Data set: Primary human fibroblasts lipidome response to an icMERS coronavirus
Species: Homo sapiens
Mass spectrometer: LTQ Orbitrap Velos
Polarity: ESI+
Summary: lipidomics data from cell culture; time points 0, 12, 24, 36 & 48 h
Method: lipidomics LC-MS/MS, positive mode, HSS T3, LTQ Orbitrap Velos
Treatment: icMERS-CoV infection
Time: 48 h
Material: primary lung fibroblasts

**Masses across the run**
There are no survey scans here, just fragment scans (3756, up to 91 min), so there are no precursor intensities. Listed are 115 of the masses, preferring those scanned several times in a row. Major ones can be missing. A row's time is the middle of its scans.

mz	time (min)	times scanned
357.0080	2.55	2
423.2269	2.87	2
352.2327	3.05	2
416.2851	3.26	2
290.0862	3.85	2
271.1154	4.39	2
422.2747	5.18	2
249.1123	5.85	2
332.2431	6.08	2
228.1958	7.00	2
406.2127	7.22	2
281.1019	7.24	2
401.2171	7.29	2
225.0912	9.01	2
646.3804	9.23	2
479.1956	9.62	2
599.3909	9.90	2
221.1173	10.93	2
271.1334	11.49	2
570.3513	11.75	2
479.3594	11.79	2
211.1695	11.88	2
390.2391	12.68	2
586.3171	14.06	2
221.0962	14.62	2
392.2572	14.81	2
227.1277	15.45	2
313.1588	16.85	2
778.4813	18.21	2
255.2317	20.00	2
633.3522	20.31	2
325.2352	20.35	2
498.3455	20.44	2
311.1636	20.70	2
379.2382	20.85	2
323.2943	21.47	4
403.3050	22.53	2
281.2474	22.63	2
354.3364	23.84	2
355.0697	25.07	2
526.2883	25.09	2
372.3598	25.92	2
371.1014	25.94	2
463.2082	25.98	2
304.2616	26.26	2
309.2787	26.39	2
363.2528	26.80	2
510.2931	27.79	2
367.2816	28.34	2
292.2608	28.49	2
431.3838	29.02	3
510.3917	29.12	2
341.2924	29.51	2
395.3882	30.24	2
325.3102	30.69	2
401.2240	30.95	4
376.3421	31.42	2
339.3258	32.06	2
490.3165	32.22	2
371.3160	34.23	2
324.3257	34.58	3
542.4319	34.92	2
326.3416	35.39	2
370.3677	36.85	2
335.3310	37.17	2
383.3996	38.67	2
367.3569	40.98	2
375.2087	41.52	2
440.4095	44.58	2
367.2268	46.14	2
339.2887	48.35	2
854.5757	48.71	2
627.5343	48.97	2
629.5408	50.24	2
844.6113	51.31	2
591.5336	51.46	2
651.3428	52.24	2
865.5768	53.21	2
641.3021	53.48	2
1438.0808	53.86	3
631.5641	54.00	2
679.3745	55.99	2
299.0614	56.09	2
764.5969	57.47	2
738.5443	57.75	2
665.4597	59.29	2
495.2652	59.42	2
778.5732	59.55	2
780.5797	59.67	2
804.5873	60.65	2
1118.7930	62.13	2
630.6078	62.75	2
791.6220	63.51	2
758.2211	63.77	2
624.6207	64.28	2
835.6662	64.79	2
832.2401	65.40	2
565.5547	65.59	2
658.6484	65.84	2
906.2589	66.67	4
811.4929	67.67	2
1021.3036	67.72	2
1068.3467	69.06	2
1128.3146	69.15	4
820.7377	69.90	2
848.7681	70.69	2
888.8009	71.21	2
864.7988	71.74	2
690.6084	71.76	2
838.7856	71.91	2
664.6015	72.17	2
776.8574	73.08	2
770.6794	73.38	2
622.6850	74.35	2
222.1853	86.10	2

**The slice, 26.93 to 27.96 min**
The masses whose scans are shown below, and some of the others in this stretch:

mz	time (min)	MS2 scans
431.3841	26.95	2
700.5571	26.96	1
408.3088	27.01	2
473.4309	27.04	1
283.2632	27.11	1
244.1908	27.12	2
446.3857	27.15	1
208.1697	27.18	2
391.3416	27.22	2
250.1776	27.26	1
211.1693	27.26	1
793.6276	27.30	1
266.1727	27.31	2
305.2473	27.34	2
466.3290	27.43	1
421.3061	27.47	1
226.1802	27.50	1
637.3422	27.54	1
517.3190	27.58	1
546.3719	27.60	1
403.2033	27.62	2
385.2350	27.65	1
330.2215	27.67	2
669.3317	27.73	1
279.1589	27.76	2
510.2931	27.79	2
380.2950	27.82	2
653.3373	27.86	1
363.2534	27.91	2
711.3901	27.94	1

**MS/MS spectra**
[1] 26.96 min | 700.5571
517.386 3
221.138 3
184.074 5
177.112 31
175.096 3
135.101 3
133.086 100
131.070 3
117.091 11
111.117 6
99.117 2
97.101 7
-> Tentatively CCCCCCCCCCCCCCCCOCCOCCOCCOCCOCCOCCOCCOCCOCCOCCO or a related isomer (C36H74O11, [M+NH4]+). Confidence 0.52. Class: Organooxygen compounds.
Annotated peaks:
  97.101 C7H13+
  111.117 C8H15+
  117.091 C6H13O2+
  133.086 C6H13O3+
  177.112 C8H17O4+
Possible structures for C36H74O11 [M+NH4]+ (probability):
  CCCCCCCCCCCCCCCCOCCOCCOCCOCCOCCOCCOCCOCCOCCOCCO: 0.31
  none of these: 0.69

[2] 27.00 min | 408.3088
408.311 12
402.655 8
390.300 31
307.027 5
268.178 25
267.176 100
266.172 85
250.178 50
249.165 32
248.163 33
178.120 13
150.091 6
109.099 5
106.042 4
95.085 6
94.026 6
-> Best ion formula, uncertain: C24H42NO4+. A better scan would help confirm this.

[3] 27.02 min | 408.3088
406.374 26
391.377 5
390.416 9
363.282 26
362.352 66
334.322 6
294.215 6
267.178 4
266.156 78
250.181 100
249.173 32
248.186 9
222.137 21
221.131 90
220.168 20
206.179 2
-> Best ion formula, uncertain: C24H42NO4+. A better scan would help confirm this.

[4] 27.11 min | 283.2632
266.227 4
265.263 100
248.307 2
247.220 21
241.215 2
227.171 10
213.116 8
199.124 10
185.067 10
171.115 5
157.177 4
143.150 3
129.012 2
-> Best ion formula, uncertain: C18H35O2+. Some main peaks are unassigned, so the spectrum may be mixed.

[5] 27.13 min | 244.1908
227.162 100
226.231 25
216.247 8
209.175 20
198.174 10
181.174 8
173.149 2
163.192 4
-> Best ion formula, uncertain: C13H26NO3+.

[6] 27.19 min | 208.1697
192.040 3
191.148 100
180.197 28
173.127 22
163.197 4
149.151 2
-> Best ion formula, uncertain: C13H22NO+. Some main peaks are unassigned, so the spectrum may be mixed.

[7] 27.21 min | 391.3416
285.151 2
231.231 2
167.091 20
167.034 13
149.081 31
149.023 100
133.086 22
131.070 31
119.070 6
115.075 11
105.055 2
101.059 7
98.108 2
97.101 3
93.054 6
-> Ion C22H47O5+, likely [M+H]+ of C22H46O5; structure open. Confidence 0.88.
Annotated peaks:
  93.054 C3H9O3+
  101.059 C5H9O2+
  115.075 C6H11O2+
  119.070 C5H11O3+
  131.070 C6H11O3+
  149.081 C6H13O4+
  167.091 C6H15O5+
Possible structures for C22H46O5 [M+H]+ (probability):
  CC(C)CCCC(C)CCCC(C)CCCOCC(O)COCC(O)CO: 0.28
  3-(3-hexadecoxy-2-hydroxypropoxy)propane-1,2-diol, CCCCCCCCCCCCCCCCOCC(O)COCC(O)CO: 0.13
  CCCCC(CC)COCC(O)COCC(O)COCC(CC)CCCC: 0.07
  none of these: 0.52

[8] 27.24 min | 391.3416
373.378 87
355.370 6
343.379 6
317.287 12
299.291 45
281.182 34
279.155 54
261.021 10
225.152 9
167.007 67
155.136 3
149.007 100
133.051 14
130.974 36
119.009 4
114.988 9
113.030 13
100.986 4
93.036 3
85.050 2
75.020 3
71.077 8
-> Composition C22H47O5+; not identified further. A better scan would help confirm this. Some main peaks are unassigned, so the spectrum may be mixed.

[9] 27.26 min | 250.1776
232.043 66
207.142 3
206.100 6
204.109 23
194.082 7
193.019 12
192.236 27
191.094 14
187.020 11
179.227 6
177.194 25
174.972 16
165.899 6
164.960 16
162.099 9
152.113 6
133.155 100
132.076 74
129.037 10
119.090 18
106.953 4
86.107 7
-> Composition C13H25NNaO2+; not identified further. This ion alone may not settle the call. Some main peaks are unassigned, so the spectrum may be mixed.

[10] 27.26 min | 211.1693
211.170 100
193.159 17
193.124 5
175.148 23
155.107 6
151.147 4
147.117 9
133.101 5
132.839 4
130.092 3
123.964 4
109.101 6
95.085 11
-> Ion C13H23O2+, likely [M+H]+ of C13H22O2; structure open. Confidence 0.86.
Annotated peaks:
  95.085 C7H11+
  109.101 C8H13+
  133.101 C10H13+
  147.117 C11H15+
  151.147 C11H19+
  155.107 C9H15O2+
  175.148 C13H19+
  193.159 C13H21O+
  211.170 C13H23O2+ precursor
Possible structures for C13H22O2 [M+H]+ (probability):
  5-butyl-3-pentylideneoxolan-2-one, CCCCC=C1CC(CCCC)OC1=O: 0.09
  4,5-dibutyl-3-methylideneoxolan-2-one, C=C1C(=O)OC(CCCC)C1CCCC: 0.07
  CCCCCCC=CCC1CCC(=O)O1 (in silico): 0.04
  none of these: 0.80

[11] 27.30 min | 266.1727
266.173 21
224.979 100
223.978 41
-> Best ion formula, uncertain: C13H25NNaO3+. This ion alone may not settle the call. Some main peaks are unassigned, so the spectrum may be mixed.

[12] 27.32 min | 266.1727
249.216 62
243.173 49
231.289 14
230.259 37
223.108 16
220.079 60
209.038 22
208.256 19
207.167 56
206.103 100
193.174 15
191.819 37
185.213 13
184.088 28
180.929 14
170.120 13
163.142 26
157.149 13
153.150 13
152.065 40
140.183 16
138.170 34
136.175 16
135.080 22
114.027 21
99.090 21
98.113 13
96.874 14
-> Best ion formula, uncertain: C13H25NNaO3+. This ion alone may not settle the call. Some main peaks are unassigned, so the spectrum may be mixed.

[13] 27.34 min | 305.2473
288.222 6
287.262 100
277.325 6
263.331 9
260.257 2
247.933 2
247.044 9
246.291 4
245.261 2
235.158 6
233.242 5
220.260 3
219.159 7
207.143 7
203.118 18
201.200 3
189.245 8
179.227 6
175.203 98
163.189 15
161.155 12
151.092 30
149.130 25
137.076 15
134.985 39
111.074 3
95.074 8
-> Composition C20H33O2+; not identified further. A better scan would help confirm this. Some main peaks are unassigned, so the spectrum may be mixed.

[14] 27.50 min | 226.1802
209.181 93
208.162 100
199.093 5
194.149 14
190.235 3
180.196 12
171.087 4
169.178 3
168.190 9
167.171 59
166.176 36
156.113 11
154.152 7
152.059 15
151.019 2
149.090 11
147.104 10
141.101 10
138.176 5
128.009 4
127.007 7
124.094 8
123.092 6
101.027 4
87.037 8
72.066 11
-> Best ion formula, uncertain: C13H24NO2+. A better scan would help confirm this. Some main peaks are unassigned, so the spectrum may be mixed.

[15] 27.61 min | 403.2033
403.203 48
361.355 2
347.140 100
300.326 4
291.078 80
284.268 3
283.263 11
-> Best ion formula, uncertain: C23H32O4P+. Confidence 0.60.
Annotated peaks:
  291.078 C15H16O4P+
  347.140 C19H24O4P+
  403.203 C23H32O4P+ precursor
Possible structures for C23H31O4P [M+H]+ (probability):
  Cc1cc2c(c(C(C)(C)C)c1)OP(=O)(O)Oc1c(cc(C)cc1C(C)(C)C)C2: 0.16
  none of these: 0.84

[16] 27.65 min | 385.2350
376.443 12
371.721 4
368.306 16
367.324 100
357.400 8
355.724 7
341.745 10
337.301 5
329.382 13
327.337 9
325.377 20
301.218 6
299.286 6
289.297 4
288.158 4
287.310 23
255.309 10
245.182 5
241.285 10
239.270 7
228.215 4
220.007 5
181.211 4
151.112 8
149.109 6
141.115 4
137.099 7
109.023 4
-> Best ion formula, uncertain: C22H34NaO4+. This ion alone may not settle the call.

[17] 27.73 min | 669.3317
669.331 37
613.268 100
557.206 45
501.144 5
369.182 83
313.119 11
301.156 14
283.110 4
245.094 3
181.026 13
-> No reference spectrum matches. Formula candidates: C41H46N2NaO5+ 0.14. Neutral losses: C4H8 to 613.268.

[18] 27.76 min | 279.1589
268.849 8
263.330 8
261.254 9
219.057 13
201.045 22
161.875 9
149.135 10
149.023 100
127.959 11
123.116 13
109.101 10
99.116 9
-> Ion C16H23O4+, likely [M+H]+ of C16H22O4; structure open. Confidence 0.90. Class: Benzene and substituted derivatives. A better scan would help confirm this.
Annotated peaks:
  99.116 C7H15+
  109.101 C8H13+
  123.116 C9H15+
  149.023 C8H5O3+
Possible structures for C16H22O4 [M+H]+ (probability):
  Dibutyl phthalate, CCCCOC(=O)c1ccccc1C(=O)OCCCC: 0.31
  Octyl hydrogen phthalate, CCCCCCCCOC(=O)c1ccccc1C(=O)O: 0.03
  Diisobutyl phthalate, CC(C)COC(=O)c1ccccc1C(=O)OCC(C)C: 0.03
  none of these: 0.63

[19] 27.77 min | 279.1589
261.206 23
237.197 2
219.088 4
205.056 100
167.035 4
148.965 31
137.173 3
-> Composition C16H23O4+; not identified further. A better scan would help confirm this. Some main peaks are unassigned, so the spectrum may be mixed.

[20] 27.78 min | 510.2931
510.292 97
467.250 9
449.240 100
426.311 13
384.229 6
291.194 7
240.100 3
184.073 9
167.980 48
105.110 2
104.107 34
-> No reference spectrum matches. Formula candidates: C27H41N3NaO5+ 0.10. Small ions: 104.107 C5H14NO+. Commonly read as 104.107 (choline), though other structures fit.

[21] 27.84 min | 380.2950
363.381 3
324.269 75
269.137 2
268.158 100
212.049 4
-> Composition C26H38NO+; not identified further. A better scan would help confirm this.

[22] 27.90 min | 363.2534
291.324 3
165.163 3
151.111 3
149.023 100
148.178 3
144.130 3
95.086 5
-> Ion C22H35O4+, likely [M+H]+ of C22H34O4; structure open. Confidence 0.93. Class: Benzene and substituted derivatives.
Annotated peaks:
  95.086 C7H11+
  149.023 C8H5O3+
Possible structures for C22H34O4 [M+H]+ (probability):
  bis(2,4-dimethylpentan-3-yl) benzene-1,2-dicarboxylate, CC(C)C(OC(=O)c1ccccc1C(=O)OC(C(C)C)C(C)C)C(C)C: 0.12
  Diheptyl phthalate, CCCCCCCOC(=O)c1ccccc1C(=O)OCCCCCCC: 0.08
  Diisoheptyl phthalate, CC(C)CCCCOC(=O)c1ccccc1C(=O)OCCCCC(C)C: 0.07
  bis(2-ethylpentyl) benzene-1,2-dicarboxylate, CCCC(CC)COC(=O)c1ccccc1C(=O)OCC(CC)CCC: 0.03
  none of these: 0.70

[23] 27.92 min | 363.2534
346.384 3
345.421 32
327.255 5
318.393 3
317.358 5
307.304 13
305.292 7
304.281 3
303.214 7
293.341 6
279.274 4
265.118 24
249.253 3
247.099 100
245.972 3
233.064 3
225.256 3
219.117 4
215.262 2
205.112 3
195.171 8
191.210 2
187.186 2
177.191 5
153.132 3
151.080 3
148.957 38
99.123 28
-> Composition C22H35O4+; not identified further. A better scan would help confirm this. Some main peaks are unassigned, so the spectrum may be mixed.

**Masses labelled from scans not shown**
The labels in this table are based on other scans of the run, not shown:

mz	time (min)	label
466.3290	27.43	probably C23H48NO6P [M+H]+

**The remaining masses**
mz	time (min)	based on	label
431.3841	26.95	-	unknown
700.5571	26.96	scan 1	tentatively CCCCCCCCCCCCCCCCOCCOCCOCCOCCOCCOCCOCCOCCOCCOCCO or an isomer, C36H74O11 [M+NH4]+, usually a lab contaminant
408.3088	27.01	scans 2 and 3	tentatively C24H42NO4+
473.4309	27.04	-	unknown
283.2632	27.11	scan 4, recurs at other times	tentatively C18H35O2+ (the spectrum may be mixed) (perhaps background, or a peak's tail)
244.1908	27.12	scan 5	tentatively C13H26NO3+
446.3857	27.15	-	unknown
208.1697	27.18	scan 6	tentatively C13H22NO+ (the spectrum may be mixed)
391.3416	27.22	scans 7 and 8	probably C22H46O5 [M+H]+
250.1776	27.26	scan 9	probably C13H25NNaO2+ (the spectrum may be mixed)
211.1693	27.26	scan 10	probably C13H22O2 [M+H]+
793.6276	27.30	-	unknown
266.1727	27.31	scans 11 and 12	tentatively C13H25NNaO3+ (the spectrum may be mixed)
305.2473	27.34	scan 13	probably C20H33O2+ (the spectrum may be mixed)
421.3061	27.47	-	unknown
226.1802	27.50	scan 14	tentatively C13H24NO2+ (the spectrum may be mixed)
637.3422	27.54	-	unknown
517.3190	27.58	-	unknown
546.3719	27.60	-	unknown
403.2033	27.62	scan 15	tentatively C23H32O4P+
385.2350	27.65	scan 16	tentatively C22H34NaO4+
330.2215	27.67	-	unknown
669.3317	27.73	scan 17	unknown
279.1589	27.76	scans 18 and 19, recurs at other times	probably C16H22O4 [M+H]+ (perhaps background, or a peak's tail)
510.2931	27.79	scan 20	unknown
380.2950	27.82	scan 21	probably C26H38NO+
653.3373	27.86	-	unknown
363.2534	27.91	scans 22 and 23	probably C22H34O4 [M+H]+
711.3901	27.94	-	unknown